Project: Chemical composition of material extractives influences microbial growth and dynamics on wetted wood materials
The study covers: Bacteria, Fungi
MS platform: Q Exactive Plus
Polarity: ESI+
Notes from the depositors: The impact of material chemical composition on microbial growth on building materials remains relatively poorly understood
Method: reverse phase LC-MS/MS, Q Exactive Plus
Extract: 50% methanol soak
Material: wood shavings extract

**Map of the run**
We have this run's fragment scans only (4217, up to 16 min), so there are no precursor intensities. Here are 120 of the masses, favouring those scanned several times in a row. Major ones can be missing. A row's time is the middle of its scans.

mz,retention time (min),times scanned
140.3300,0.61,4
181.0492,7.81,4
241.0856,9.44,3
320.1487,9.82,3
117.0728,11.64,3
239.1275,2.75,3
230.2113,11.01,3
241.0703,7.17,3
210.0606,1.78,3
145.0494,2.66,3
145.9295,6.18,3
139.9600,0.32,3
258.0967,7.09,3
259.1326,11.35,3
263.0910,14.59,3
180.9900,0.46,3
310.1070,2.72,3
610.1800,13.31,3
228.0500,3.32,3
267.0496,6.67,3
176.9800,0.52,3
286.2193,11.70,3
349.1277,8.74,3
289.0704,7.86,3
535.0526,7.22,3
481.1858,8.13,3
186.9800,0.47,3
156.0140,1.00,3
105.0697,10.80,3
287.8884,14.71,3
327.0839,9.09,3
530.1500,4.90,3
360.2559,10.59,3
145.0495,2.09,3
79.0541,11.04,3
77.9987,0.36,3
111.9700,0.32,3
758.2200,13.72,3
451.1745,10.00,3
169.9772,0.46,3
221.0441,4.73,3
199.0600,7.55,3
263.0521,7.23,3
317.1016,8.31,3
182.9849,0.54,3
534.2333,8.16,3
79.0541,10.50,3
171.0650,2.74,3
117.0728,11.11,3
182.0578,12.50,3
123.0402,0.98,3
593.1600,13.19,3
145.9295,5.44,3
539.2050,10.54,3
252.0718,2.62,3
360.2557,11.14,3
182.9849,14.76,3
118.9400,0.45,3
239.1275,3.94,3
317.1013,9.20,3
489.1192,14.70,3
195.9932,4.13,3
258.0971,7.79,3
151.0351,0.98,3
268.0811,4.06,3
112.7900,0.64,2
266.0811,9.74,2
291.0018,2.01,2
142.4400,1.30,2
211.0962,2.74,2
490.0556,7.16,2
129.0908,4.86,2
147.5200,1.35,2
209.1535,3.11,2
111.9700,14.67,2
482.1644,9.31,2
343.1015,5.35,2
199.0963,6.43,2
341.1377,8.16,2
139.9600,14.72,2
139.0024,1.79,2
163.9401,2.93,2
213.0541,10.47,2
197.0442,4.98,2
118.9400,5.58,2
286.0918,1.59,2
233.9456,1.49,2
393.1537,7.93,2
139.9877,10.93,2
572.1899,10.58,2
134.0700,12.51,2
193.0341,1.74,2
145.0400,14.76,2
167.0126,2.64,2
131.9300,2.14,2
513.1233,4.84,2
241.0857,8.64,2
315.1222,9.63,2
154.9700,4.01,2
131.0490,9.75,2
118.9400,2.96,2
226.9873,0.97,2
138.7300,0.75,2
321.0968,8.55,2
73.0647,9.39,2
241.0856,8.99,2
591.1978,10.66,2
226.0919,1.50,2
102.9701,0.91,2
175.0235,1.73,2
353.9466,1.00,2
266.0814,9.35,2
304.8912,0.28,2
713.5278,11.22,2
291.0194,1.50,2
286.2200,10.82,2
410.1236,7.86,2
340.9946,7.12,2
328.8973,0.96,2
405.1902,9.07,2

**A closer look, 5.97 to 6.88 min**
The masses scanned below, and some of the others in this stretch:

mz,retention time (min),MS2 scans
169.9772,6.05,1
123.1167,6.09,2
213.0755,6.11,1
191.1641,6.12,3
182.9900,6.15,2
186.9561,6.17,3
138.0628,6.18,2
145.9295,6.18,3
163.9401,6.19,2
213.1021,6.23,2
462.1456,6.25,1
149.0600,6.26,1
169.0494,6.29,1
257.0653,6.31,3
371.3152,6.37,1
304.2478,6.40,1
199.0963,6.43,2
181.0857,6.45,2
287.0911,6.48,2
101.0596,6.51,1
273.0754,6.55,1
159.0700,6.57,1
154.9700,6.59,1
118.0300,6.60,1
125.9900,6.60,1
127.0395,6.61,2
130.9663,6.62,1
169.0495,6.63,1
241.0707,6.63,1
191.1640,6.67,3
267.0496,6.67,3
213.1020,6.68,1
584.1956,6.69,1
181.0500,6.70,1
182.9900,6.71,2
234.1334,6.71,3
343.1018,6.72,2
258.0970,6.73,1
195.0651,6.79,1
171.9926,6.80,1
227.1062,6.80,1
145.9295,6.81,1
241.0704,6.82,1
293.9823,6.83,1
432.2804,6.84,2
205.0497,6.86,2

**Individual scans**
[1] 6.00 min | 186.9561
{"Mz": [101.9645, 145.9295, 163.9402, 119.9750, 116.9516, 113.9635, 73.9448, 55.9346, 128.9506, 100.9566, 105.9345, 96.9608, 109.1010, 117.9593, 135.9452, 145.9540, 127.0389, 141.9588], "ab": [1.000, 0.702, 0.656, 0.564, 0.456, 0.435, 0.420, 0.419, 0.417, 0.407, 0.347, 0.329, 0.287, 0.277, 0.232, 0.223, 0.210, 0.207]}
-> Reads as inorganic or metal-containing ion. Estimated probability 0.80.

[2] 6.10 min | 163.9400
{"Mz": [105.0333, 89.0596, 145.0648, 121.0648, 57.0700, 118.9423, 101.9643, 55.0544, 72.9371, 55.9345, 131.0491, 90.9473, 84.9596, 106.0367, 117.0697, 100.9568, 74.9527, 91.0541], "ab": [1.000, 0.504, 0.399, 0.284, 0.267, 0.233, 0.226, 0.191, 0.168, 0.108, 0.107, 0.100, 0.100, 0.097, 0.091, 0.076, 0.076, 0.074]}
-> Reads as inorganic or metal-containing ion. Estimated probability 0.80.

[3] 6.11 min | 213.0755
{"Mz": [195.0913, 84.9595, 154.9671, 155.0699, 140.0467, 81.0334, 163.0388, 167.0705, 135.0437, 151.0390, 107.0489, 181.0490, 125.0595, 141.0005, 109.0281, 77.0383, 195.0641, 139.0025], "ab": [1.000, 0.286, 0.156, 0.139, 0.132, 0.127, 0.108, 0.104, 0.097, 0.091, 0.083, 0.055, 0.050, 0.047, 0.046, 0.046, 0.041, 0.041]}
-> Likely formula C10H12O5 ([M+H]+, ion C10H13O5+). Some main peaks are unassigned, so the spectrum may be mixed.

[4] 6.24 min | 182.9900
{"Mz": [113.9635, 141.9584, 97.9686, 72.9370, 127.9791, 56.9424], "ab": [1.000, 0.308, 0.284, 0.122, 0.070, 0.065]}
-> Reads as inorganic or metal-containing ion. Estimated probability 0.80.

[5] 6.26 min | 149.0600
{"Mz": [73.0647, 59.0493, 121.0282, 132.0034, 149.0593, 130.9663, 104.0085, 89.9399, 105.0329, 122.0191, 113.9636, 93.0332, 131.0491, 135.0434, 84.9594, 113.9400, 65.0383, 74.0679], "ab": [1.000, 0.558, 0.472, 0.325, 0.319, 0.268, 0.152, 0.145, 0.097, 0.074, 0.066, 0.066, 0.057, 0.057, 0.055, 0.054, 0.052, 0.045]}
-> Composition C9H9O2+; not identified further.

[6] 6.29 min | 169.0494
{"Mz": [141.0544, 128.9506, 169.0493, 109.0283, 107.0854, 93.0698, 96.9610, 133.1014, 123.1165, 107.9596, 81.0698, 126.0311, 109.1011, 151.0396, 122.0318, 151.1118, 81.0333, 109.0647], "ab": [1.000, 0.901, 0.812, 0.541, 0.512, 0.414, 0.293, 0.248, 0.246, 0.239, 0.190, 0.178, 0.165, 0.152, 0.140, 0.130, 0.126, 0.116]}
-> Likely formula C8H8O4 ([M+H]+, ion C8H9O4+).

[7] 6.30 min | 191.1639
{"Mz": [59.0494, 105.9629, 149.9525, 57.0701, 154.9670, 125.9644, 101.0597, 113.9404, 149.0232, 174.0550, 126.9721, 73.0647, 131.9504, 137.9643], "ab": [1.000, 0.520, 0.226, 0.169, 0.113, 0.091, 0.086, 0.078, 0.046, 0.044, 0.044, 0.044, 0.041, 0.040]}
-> Likely formula C10H22O3 ([M+H]+, ion C10H23O3+). Estimated probability 0.82.
Peak formulas, by exact mass: 57.0701 = C4H9+ (loss of C6H14O3); 59.0494 = C3H7O+ (loss of C7H16O2); 73.0647 = C4H9O+ (loss of C6H14O2); 101.0597 = C5H9O2+
Possible structures for C10H22O3 [M+H]+ (probability): 0.18 1-(1-butoxypropan-2-yloxy)propan-2-ol, CCCCOCC(C)OCC(C)O; 0.05 2-(2-butoxypropoxy)propan-1-ol, CCCCOC(C)COC(C)CO; 0.77 other

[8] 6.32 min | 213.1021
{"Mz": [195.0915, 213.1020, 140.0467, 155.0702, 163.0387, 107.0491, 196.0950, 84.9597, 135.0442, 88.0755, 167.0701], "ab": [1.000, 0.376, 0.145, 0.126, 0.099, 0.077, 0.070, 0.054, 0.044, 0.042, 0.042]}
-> Likely formula C13H12N2O ([M+H]+, ion C13H13N2O+). Estimated probability 0.84.
Peak formulas, by exact mass: 107.0491 = C7H7O+ (loss of C6H6N2); 195.0915 = C13H11N2+ (loss of H2O); 213.1020 = C13H13N2O+ (precursor)

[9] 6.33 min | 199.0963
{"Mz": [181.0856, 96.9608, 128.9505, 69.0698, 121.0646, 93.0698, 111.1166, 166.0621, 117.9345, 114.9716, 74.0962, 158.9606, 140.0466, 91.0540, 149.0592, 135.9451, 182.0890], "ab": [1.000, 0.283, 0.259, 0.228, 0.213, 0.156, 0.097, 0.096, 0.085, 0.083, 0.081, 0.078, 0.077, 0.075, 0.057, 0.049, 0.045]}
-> Likely formula C10H14O4 ([M+H]+, ion C10H15O4+). Estimated probability 0.99.
Peak formulas, by exact mass: 69.0698 = C5H9+ (loss of C5H6O4); 91.0540 = C7H7+ (loss of C3H8O4); 93.0698 = C7H9+ (loss of C3H6O4); 111.1166 = C8H15+ (loss of C2O4); 121.0646 = C8H9O+ (loss of C2H6O3); 149.0592 = C9H9O2+; 181.0856 = C10H13O3+ (loss of H2O)

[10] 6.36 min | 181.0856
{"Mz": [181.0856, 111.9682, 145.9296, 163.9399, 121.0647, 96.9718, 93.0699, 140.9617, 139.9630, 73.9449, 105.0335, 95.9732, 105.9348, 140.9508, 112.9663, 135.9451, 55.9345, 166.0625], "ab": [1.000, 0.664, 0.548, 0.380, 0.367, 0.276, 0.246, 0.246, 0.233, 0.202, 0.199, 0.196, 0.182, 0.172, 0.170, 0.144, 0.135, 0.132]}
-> Composition C10H13O3+; not identified further. Some main peaks are unassigned, so the spectrum may be mixed.

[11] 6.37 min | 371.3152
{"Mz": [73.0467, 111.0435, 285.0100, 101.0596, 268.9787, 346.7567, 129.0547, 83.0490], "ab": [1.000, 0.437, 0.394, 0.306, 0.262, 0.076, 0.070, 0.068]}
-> Reads as siloxane background ion. Estimated probability 0.95.

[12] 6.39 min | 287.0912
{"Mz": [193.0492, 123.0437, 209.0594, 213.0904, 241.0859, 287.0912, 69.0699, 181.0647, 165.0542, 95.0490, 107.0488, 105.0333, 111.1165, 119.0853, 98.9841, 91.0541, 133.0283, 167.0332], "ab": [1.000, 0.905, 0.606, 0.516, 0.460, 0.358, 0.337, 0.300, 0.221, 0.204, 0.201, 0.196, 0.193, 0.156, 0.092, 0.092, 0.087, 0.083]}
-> Likely formula C16H14O5 ([M+H]+, ion C16H15O5+). Estimated probability 0.93.
Peak formulas, by exact mass: 69.0699 = C5H9+; 91.0541 = C7H7+ (loss of C9H8O5); 95.0490 = C6H7O+ (loss of C10H8O4); 105.0333 = C7H5O+ (loss of C9H10O4); 107.0488 = C7H7O+ (loss of C9H8O4); 119.0853 = C9H11+ (loss of C7H4O5); 123.0437 = C7H7O2+ (loss of C9H8O3); 133.0283 = C8H5O2+ (loss of C8H10O3); 165.0542 = C9H9O3+ (loss of C7H6O2); 167.0332 = C8H7O4+ (loss of C8H8O); 181.0647 = C13H9O+ (loss of C3H6O4); 193.0492 = C10H9O4+ (loss of C6H6O); 209.0594 = C14H9O2+ (loss of C2H6O3); 213.0904 = C14H13O2+ (loss of C2H2O3); 241.0859 = C15H13O3+ (loss of CH2O2); 287.0912 = C16H15O5+ (precursor)

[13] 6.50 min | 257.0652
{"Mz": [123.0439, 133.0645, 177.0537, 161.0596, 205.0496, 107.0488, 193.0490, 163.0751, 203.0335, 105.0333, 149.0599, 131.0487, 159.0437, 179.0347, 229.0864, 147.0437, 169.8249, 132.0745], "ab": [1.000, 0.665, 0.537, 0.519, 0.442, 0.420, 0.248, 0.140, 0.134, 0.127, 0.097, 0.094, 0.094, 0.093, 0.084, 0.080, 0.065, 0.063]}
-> Ion formula probably C11H13O7+. This ion alone may not settle the call. Estimated probability 0.74.
Peak formulas, by exact mass: 105.0333 = C7H5O+ (loss of C4H8O6); 107.0488 = C7H7O+ (loss of C4H6O6); 123.0439 = C7H7O2+ (loss of C4H6O5); 131.0487 = C9H7O+ (loss of C2H6O6); 133.0645 = C9H9O+ (loss of C2H4O6); 147.0437 = C9H7O2+ (loss of C2H6O5); 149.0599 = C9H9O2+ (loss of C2H4O5); 159.0437 = C10H7O2+; 161.0596 = C10H9O2+ (loss of CH4O5); 177.0537 = C10H9O3+ (loss of CH4O4); 179.0347 = C9H7O4+ (loss of C2H6O3); 193.0490 = C10H9O4+ (loss of CH2O2 + H2O); 203.0335 = C11H7O4+ (loss of 3 H2O)

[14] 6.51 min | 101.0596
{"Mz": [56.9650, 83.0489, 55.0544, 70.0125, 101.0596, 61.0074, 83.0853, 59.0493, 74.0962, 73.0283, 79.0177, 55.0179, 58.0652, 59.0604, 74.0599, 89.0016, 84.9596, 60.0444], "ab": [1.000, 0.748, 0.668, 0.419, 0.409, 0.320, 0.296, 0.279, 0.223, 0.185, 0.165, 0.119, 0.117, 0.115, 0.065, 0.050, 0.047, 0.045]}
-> Likely formula C5H8O2 ([M+H]+, ion C5H9O2+).

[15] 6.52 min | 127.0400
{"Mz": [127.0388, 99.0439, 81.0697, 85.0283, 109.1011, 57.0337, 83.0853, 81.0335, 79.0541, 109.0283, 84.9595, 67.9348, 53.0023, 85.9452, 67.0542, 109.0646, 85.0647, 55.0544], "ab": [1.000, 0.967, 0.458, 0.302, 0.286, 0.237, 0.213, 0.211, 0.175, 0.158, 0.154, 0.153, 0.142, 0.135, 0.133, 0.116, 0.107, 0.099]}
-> Composition C6H7O3+; not identified further. Estimated probability 1.00.
Peak formulas, by exact mass: 53.0023 = C3HO+ (loss of C3H6O2); 55.0544 = C4H7+ (loss of C2O3); 57.0337 = C3H5O+ (loss of C3H2O2); 81.0335 = C5H5O+ (loss of CH2O2); 85.0283 = C4H5O2+ (loss of C2H2O); 99.0439 = C5H7O2+ (loss of CO); 109.0283 = C6H5O2+ (loss of H2O); 127.0388 = C6H7O3+ (precursor)

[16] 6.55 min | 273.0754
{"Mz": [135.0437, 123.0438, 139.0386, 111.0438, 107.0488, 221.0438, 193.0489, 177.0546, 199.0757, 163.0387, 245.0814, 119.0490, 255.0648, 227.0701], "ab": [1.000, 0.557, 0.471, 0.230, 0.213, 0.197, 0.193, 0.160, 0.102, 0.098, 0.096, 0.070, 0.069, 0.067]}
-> Likely formula C15H12O5 ([M+H]+, ion C15H13O5+). Estimated probability 0.88.
Peak formulas, by exact mass: 107.0488 = C7H7O+ (loss of C8H6O4); 111.0438 = C6H7O2+ (loss of C9H6O3); 119.0490 = C8H7O+ (loss of C7H6O4); 123.0438 = C7H7O2+ (loss of C8H6O3); 135.0437 = C8H7O2+ (loss of C7H6O3); 139.0386 = C7H7O3+ (loss of C8H6O2); 163.0387 = C9H7O3+ (loss of C6H6O2); 177.0546 = C10H9O3+ (loss of C5H4O2); 193.0489 = C10H9O4+ (loss of C5H4O); 199.0757 = C13H11O2+ (loss of C2H2O3); 221.0438 = C11H9O5+ (loss of C4H4); 227.0701 = C14H11O3+ (loss of CH2O2); 245.0814 = C14H13O4+ (loss of CO); 255.0648 = C15H11O4+ (loss of H2O)

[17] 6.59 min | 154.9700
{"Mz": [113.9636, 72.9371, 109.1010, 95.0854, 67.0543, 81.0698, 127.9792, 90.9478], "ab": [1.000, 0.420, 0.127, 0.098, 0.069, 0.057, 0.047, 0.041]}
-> Reads as inorganic or metal-containing ion. Estimated probability 0.80.

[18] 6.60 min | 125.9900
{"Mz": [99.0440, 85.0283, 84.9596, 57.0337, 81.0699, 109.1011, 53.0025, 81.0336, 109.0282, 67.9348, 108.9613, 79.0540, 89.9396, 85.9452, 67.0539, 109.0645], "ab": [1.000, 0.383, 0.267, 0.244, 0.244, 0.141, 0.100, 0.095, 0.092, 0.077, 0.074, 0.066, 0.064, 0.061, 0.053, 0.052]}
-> Reads as inorganic or metal-containing ion. A better scan would help confirm this. Estimated probability 0.71.

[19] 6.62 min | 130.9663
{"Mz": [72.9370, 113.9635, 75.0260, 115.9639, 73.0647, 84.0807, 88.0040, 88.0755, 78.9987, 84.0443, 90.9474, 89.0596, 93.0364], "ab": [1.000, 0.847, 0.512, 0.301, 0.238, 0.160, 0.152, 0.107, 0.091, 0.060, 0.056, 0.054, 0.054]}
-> Probably not a sample metabolite as such: iron adduct ion, FeC2H5NO2+. Estimated probability 0.97.

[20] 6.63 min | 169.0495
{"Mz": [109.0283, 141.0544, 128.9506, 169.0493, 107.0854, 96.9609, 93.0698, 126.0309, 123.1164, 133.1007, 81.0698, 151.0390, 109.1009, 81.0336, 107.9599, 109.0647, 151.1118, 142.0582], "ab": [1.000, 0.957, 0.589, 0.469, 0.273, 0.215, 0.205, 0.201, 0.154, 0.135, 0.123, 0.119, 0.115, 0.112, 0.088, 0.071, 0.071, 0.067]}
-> Likely formula C8H8O4 ([M+H]+, ion C8H9O4+). Estimated probability 0.99.
Peak formulas, by exact mass: 81.0336 = C5H5O+ (loss of C3H4O3); 81.0698 = C6H9+ (loss of C2O4); 109.0283 = C6H5O2+ (loss of C2H4O2); 141.0544 = C7H9O3+ (loss of CO); 151.0390 = C8H7O3+ (loss of H2O); 169.0493 = C8H9O4+ (precursor)
Possible structures for C8H8O4 [M+H]+ (probability): 0.16 2,6-Dimethoxyquinone, COC1=CC(=O)C=C(OC)C1=O; 0.10 2,5-Dimethoxy-1,4-benzoquinone, COC1=CC(=O)C(OC)=CC1=O; 0.04 4,5-dimethoxycyclohexa-3,5-diene-1,2-dione, COC1=CC(=O)C(=O)C=C1OC; 0.04 3,5-dimethoxycyclohexa-3,5-diene-1,2-dione, COC1=CC(=O)C(=O)C(OC)=C1; 0.66 other

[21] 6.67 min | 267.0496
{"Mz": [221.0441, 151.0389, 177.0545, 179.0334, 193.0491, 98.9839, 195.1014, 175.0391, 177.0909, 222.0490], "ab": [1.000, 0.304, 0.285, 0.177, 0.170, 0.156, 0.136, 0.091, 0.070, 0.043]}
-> Likely formula C12H10O7 ([M+H]+, ion C12H11O7+). Estimated probability 0.75.
Peak formulas, by exact mass: 151.0389 = C8H7O3+ (loss of C4H4O4); 175.0391 = C10H7O3+ (loss of C2H4O4); 177.0545 = C10H9O3+ (loss of C2H2O4); 179.0334 = C9H7O4+ (loss of C3H4O3); 193.0491 = C10H9O4+ (loss of C2H2O3); 221.0441 = C11H9O5+ (loss of CH2O2)

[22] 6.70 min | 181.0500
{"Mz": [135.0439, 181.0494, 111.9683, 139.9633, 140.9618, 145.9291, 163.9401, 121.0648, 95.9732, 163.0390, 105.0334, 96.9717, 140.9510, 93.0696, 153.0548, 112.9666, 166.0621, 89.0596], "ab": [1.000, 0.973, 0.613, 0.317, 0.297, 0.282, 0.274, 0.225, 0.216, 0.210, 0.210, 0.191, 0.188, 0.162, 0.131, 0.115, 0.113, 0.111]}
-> Ion formula probably C9H9O4+.

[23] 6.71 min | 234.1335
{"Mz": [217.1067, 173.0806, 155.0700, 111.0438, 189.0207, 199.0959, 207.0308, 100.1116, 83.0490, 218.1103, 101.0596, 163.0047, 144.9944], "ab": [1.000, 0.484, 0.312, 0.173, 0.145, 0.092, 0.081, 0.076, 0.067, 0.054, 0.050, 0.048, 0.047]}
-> [M+NH4]+ of C10H16O5, probably Lactone G (AA-DEG), O=C1CCCCC(=O)OCCOCCO1. Estimated probability 0.83.
Peak formulas, by exact mass: 83.0490 = C5H7O+ (loss of C5H13NO4); 101.0596 = C5H9O2+ (loss of C5H11NO3); 111.0438 = C6H7O2+; 155.0700 = C8H11O3+; 173.0806 = C8H13O4+ (loss of C2H7NO); 199.0959 = C10H15O4+ (loss of H2O + NH3); 217.1067 = C10H17O5+ (loss of NH3)
Possible structures for C10H16O5 [M+NH4]+ (probability): 0.83 Lactone G (AA-DEG), O=C1CCCCC(=O)OCCOCCO1; 0.17 other

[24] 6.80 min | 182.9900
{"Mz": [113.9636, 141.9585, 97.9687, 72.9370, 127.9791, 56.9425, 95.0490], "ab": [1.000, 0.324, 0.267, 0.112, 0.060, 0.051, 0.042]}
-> Reads as inorganic or metal-containing ion. Estimated probability 0.80.

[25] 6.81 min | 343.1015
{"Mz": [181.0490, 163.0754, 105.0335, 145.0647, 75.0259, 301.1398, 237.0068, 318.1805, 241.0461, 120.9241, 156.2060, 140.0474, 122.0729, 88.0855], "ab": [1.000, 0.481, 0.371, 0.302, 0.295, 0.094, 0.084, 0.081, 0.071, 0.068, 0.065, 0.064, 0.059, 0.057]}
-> Ion formula probably C15H19O9+. Estimated probability 0.72.
Peak formulas, by exact mass: 105.0335 = C7H5O+; 145.0647 = C10H9O+ (loss of C5H10O8); 163.0754 = C10H11O2+ (loss of C5H8O7); 181.0490 = C9H9O4+ (loss of C6H10O5)
Possible structures for C15H20O10 [M+H-H2O]+ (probability): 0.38 COc1cc(C(=O)OCC2OC(O)C(O)C(O)C2O)cc(OC)c1O; 0.62 other

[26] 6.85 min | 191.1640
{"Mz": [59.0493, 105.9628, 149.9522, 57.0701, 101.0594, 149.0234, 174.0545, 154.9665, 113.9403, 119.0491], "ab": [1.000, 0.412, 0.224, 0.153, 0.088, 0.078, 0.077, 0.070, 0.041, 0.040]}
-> Likely formula C10H22O3 ([M+H]+, ion C10H23O3+). Estimated probability 0.82.
Peak formulas, by exact mass: 57.0701 = C4H9+ (loss of C6H14O3); 59.0493 = C3H7O+ (loss of C7H16O2); 101.0594 = C5H9O2+
Possible structures for C10H22O3 [M+H]+ (probability): 0.18 1-(1-butoxypropan-2-yloxy)propan-2-ol, CCCCOCC(C)OCC(C)O; 0.05 2-(2-butoxypropoxy)propan-1-ol, CCCCOC(C)COC(C)CO; 0.77 other

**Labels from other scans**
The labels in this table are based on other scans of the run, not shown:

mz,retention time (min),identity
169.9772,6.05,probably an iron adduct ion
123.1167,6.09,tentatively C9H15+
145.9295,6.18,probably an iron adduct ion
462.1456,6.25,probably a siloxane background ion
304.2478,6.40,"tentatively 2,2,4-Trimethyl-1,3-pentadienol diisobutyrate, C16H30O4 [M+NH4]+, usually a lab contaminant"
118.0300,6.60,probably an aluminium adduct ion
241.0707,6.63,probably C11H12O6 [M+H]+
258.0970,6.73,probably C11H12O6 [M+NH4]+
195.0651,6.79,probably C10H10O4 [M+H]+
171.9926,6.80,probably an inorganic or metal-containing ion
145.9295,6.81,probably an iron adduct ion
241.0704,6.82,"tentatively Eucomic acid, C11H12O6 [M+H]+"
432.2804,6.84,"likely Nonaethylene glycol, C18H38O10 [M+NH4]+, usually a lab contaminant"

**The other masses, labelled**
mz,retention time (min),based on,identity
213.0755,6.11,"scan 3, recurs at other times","probably C10H12O5 [M+H]+ (the spectrum may be mixed) (perhaps background, or a peak's tail)"
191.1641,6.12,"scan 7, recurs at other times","probably C10H22O3 [M+H]+ (perhaps background, or a peak's tail)"
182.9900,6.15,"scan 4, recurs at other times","probably an inorganic or metal-containing ion (perhaps background, or a peak's tail)"
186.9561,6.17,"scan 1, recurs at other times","probably an inorganic or metal-containing ion (perhaps background, or a peak's tail)"
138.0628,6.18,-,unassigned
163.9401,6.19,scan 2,probably an inorganic or metal-containing ion
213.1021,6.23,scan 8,probably C13H12N2O [M+H]+
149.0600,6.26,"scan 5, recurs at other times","probably C9H9O2+ (perhaps background, or a peak's tail)"
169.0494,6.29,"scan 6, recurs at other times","probably C8H8O4 [M+H]+ (perhaps background, or a peak's tail)"
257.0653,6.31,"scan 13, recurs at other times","tentatively C11H13O7+ (perhaps background, or a peak's tail)"
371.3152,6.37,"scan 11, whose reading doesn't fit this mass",unassigned
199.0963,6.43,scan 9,probably C10H14O4 [M+H]+
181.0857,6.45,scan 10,probably C10H13O3+ (the spectrum may be mixed)
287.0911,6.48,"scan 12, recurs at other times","probably C16H14O5 [M+H]+ (perhaps background, or a peak's tail)"
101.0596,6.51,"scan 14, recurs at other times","probably C5H8O2 [M+H]+ (perhaps background, or a peak's tail)"
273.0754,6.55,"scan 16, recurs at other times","probably C15H12O5 [M+H]+ (perhaps background, or a peak's tail)"
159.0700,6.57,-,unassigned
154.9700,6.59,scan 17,probably an inorganic or metal-containing ion
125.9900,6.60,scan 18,probably an inorganic or metal-containing ion
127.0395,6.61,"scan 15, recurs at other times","C6H7O3+ (perhaps background, or a peak's tail)"
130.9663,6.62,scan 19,probably an iron adduct ion
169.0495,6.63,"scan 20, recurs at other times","probably C8H8O4 [M+H]+ (perhaps background, or a peak's tail)"
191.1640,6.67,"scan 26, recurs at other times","probably C10H22O3 [M+H]+ (perhaps background, or a peak's tail)"
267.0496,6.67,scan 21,probably C12H10O7 [M+H]+
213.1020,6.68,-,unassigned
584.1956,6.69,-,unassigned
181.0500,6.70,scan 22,tentatively C9H9O4+
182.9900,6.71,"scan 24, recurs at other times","probably an inorganic or metal-containing ion (perhaps background, or a peak's tail)"
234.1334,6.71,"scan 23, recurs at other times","likely Lactone G (AA-DEG), C10H16O5 [M+NH4]+, usually a lab contaminant (perhaps background, or a peak's tail)"
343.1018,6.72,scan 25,tentatively C15H19O9+
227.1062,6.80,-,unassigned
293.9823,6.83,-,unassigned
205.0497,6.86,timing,probably [M+H-2H2O]+ of the molecule that gives 241.0704 (tentatively Eucomic acid)

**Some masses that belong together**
- At 6.82 min, 2 masses probably come from one molecule, tentatively Eucomic acid (C11H12O6): 241.0704 [M+H]+ and 205.0497 [M+H-2H2O]+.